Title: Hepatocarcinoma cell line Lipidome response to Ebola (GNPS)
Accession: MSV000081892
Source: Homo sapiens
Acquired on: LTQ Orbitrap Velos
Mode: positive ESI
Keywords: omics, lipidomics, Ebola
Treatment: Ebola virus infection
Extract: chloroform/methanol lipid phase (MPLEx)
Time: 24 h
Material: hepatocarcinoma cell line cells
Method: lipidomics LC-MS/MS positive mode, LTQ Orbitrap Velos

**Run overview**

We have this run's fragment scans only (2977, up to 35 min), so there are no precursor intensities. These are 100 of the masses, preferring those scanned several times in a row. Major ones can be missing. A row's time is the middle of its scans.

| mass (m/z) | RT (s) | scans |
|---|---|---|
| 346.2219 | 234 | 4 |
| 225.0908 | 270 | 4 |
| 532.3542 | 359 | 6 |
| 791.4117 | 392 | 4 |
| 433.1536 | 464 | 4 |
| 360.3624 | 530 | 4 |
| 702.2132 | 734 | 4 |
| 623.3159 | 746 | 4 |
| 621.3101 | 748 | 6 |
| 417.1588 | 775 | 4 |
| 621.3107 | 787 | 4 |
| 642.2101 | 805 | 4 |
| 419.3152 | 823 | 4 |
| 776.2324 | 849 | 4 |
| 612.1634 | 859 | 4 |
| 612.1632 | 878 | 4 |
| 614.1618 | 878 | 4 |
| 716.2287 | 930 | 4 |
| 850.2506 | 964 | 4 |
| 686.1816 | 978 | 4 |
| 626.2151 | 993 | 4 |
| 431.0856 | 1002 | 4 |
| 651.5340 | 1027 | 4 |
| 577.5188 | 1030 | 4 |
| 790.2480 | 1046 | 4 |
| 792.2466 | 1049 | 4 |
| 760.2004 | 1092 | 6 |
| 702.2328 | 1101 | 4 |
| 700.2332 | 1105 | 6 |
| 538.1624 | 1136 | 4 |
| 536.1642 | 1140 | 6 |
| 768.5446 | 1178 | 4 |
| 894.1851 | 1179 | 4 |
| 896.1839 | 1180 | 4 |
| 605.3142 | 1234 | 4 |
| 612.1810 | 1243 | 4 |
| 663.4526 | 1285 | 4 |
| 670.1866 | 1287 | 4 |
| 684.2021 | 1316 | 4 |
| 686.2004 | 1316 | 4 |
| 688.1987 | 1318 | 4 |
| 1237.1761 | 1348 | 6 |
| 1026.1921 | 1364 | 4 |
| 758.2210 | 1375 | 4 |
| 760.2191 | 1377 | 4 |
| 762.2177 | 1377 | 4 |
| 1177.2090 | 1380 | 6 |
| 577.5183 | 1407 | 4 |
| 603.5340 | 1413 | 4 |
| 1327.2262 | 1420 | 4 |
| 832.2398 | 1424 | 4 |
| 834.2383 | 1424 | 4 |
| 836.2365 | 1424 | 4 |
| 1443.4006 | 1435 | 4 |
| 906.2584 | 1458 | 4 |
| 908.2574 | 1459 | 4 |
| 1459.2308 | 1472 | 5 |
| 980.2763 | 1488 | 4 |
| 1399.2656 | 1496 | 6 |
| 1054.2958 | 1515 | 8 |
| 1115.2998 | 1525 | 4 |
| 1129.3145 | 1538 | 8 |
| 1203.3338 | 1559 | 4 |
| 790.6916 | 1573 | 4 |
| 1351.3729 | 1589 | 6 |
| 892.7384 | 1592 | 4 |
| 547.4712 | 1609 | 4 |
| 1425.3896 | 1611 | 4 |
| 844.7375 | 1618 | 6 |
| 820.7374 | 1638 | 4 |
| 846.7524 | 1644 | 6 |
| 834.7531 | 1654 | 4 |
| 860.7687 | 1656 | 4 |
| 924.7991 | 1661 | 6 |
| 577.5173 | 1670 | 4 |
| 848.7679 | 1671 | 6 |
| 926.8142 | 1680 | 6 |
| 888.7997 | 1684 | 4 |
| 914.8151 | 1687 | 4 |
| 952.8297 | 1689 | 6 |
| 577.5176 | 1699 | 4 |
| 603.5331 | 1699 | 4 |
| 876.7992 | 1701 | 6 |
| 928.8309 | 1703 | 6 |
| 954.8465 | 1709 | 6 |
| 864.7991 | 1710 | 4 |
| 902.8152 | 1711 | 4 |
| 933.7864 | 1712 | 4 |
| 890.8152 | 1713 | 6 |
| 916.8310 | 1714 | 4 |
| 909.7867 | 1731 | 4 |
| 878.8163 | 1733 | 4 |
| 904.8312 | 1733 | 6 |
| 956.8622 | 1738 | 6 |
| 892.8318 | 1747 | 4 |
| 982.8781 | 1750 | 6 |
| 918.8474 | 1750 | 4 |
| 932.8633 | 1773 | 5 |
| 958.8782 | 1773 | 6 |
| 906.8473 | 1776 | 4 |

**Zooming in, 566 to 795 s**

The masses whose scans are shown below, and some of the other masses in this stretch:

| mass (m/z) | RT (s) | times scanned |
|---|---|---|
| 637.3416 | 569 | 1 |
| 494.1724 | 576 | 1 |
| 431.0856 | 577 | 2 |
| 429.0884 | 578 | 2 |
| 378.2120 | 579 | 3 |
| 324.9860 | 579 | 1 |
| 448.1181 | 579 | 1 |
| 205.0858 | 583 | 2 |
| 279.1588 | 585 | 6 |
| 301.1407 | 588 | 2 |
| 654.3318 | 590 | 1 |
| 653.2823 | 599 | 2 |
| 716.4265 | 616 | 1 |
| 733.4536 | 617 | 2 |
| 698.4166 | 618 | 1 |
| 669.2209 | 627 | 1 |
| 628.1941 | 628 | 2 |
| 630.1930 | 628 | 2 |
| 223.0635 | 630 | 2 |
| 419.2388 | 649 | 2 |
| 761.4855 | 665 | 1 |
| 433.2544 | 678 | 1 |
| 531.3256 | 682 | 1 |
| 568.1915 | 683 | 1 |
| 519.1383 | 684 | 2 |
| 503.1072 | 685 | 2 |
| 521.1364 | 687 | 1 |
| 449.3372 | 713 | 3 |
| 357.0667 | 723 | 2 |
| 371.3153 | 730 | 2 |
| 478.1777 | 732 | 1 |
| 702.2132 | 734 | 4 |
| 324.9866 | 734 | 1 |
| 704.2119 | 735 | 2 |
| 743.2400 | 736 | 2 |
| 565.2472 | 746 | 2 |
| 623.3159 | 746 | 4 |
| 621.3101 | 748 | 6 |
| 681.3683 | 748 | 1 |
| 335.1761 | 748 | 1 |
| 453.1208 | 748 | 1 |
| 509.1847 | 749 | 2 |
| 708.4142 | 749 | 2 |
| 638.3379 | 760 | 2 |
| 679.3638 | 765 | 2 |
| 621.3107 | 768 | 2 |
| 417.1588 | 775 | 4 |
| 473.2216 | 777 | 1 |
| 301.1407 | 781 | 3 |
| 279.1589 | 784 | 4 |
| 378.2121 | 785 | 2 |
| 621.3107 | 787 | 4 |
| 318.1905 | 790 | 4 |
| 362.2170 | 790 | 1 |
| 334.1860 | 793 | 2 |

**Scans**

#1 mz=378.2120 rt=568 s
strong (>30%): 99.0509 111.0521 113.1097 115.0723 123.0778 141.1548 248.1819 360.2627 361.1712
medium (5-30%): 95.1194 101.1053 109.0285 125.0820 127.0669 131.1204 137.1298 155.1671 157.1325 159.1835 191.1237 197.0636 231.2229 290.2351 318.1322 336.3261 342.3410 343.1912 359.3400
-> By mass alone: 125.0820 C5H9N4+, 109.0285 C6H5O2+. Formula: undetermined. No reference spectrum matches.

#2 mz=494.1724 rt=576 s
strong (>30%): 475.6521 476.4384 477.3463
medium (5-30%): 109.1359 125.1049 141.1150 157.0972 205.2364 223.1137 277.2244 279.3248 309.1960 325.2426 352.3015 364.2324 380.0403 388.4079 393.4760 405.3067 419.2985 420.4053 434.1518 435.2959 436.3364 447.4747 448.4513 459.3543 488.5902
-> Neutral losses: C2H4O2 to 434.1518. By mass alone: 157.0972 C7H13N2O2+. Formula: undetermined. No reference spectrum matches.

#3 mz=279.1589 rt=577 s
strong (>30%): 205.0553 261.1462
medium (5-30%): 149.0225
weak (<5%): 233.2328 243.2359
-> The ion is C16H23O4+. This scan alone may not settle the call. Much of the strong signal is not assigned to this ion.

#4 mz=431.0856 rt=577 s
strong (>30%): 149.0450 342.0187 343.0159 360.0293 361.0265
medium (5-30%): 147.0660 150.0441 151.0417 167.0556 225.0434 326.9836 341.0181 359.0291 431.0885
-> Likely metal adduct ion. (p = 0.54)

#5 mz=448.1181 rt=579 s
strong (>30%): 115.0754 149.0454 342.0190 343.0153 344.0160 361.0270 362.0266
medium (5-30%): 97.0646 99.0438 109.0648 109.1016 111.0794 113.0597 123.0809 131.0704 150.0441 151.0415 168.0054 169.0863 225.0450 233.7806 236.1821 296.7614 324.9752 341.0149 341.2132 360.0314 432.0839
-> By mass alone: 169.0863 C9H13O3+, 131.0704 C6H11O3+, 123.0809 C8H11O+, 115.0754 C6H11O2+, 113.0597 C6H9O2+, 109.1016 C8H13+, 109.0648 C7H9O+, 99.0438 C5H7O2+, 97.0646 C6H9O+. Formula: undetermined. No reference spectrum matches.

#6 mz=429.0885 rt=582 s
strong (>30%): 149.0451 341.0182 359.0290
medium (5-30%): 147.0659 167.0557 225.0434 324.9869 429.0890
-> Likely siloxane background ion. (p = 0.95)

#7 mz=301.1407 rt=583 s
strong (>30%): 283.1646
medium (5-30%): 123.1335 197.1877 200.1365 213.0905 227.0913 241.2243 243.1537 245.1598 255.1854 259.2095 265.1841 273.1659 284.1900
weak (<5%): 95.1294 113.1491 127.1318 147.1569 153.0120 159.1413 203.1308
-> Best ion formula, uncertain: C16H22NaO4+. Much of the strong signal is not assigned to this ion.

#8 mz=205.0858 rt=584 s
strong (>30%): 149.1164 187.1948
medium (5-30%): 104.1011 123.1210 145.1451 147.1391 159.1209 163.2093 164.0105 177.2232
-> Best ion formula, uncertain: C12H13O3+. This scan alone may not settle the call. Much of the strong signal is not assigned to this ion.

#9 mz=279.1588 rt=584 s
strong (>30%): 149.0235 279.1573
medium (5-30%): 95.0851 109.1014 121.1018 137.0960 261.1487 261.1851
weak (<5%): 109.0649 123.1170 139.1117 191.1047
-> Ion C16H23O4+, likely [M+H]+ of C16H22O4; structure open. (p = 0.94).
Assigned peaks:
- 95.0851 C7H11+
- 109.0649 C7H9O+
- 109.1014 C8H13+
- 121.1018 C9H13+
- 123.1170 C9H15+
- 137.0960 C9H13O+
- 139.1117 C9H15O+
- 149.0235 C8H5O3+
- 261.1487 C16H21O3+
- 279.1573 precursor

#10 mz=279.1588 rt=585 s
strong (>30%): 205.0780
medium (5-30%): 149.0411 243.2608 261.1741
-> The ion is C16H23O4+. This scan alone may not settle the call. Much of the strong signal is not assigned to this ion.

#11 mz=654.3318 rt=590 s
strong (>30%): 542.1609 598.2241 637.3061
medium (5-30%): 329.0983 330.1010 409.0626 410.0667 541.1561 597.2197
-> Best ion formula, uncertain: C33H54NO8P2+. The call may need more than this one scan. Much of the strong signal is not assigned to this ion.

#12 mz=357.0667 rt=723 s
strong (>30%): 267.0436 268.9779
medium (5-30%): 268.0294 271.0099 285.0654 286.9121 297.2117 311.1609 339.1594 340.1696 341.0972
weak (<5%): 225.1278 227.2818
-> Best ion formula, uncertain: C15H18ClN2O4S+. (p = 0.52).
Assigned peaks:
- 267.0436 C11H11N2O4S+
- 268.9779 C10H6ClN2O3S+
- 271.0099 C14H8ClN2S+

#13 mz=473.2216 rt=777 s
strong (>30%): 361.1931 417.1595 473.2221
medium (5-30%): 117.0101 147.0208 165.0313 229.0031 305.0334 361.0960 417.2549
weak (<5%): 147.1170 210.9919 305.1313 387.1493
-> Neutral losses: C4H8 to 417.1595. By mass alone: 147.1170 C11H15+. Formula: undetermined. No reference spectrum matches.

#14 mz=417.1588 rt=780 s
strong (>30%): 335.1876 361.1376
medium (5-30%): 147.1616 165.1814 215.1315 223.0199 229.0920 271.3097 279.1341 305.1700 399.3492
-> Best ion formula, uncertain: C19H31O6P2+. This scan alone may not settle the call. Much of the strong signal is not assigned to this ion.

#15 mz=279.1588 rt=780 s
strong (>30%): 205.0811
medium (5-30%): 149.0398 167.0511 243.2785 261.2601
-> The ion is C16H23O4+. This scan alone may not settle the call. Much of the strong signal is not assigned to this ion.

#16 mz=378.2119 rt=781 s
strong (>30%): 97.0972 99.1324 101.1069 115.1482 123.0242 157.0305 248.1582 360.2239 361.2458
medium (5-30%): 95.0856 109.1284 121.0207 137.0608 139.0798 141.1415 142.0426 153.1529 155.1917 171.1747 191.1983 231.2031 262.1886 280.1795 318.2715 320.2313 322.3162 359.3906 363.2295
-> By mass alone: 171.1747 C11H23O+, 115.1482 C8H19+, 101.1069 C5H13N2+, 95.0856 C7H11+. Formula: undetermined. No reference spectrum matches.

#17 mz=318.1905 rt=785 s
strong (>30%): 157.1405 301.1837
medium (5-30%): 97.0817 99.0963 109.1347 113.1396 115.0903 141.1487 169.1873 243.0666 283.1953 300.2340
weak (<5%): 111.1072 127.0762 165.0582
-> The ion is C15H28NO6+. This scan alone may not settle the call. Much of the strong signal is not assigned to this ion.

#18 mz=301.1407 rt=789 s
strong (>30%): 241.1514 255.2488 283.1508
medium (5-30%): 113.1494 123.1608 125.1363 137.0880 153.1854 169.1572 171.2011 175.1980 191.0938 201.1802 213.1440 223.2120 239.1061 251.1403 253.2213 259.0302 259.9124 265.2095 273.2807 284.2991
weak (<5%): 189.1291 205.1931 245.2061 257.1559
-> Best ion formula, uncertain: C16H22NaO4+.

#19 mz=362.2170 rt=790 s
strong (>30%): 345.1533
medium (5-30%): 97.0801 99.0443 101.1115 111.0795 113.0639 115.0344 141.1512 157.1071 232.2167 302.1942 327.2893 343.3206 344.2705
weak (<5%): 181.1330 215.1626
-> The ion is C17H32NO7+. This scan alone may not settle the call. Much of the strong signal is not assigned to this ion.

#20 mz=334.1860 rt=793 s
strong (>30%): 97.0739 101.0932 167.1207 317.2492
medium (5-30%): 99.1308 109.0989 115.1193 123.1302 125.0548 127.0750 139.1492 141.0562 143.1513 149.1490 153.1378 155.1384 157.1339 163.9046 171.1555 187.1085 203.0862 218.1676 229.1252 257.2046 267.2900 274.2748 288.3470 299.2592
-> The ion is C15H28NO7+. This scan alone may not settle the call. Much of the strong signal is not assigned to this ion.

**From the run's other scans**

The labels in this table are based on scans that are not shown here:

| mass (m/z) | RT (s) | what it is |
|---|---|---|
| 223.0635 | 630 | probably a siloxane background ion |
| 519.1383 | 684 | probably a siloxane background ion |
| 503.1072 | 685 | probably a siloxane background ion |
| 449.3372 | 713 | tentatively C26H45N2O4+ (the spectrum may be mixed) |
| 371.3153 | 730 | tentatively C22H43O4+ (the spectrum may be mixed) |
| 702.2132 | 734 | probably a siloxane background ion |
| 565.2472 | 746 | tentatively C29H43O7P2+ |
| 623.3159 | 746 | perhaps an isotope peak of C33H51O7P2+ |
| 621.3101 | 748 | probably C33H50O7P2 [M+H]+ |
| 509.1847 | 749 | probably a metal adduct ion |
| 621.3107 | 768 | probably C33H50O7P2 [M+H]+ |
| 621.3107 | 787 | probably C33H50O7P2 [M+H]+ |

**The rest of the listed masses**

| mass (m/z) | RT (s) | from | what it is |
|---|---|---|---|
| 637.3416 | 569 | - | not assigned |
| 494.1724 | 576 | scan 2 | not assigned |
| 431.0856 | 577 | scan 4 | probably a metal adduct ion |
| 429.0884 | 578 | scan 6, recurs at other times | probably a siloxane background ion (perhaps background, or a peak's tail) |
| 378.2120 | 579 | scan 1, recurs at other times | not assigned (perhaps background, or a peak's tail) |
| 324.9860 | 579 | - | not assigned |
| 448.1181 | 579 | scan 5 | not assigned |
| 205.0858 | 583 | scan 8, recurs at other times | tentatively C12H13O3+ (the spectrum may be mixed) (perhaps background, or a peak's tail) |
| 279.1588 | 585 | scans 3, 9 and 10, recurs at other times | probably C16H22O4 [M+H]+ (perhaps background, or a peak's tail) |
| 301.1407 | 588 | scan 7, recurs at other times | tentatively C16H22NaO4+ (the spectrum may be mixed) (perhaps background, or a peak's tail) |
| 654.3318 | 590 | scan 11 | tentatively C33H54NO8P2+ (the spectrum may be mixed) |
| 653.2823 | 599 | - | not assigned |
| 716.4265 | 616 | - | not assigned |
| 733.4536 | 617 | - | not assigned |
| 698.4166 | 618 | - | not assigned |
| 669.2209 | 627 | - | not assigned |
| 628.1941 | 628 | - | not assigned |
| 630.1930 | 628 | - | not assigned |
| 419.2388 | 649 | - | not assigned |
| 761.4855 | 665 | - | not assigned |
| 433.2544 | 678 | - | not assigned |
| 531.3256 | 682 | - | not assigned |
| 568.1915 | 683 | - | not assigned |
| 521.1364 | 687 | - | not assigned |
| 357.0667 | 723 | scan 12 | tentatively C15H18ClN2O4S+ |
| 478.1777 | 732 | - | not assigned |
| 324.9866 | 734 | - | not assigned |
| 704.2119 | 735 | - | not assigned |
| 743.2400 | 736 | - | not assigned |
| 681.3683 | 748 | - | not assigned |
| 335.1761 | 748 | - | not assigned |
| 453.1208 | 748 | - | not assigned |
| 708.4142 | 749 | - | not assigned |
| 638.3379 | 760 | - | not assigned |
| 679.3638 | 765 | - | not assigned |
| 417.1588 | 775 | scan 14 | tentatively C19H31O6P2+ (the spectrum may be mixed) |
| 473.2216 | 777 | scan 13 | not assigned |
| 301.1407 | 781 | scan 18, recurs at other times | tentatively C16H22NaO4+ (perhaps background, or a peak's tail) |
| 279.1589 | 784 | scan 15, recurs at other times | probably C16H23O4+ (the spectrum may be mixed) (perhaps background, or a peak's tail) |
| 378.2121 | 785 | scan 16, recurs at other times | not assigned (perhaps background, or a peak's tail) |
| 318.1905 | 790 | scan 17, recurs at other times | probably C15H28NO6+ (the spectrum may be mixed) (perhaps background, or a peak's tail) |
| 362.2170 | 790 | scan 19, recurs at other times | probably C17H32NO7+ (the spectrum may be mixed) (perhaps background, or a peak's tail) |
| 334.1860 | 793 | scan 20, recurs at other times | probably C15H28NO7+ (the spectrum may be mixed) (perhaps background, or a peak's tail) |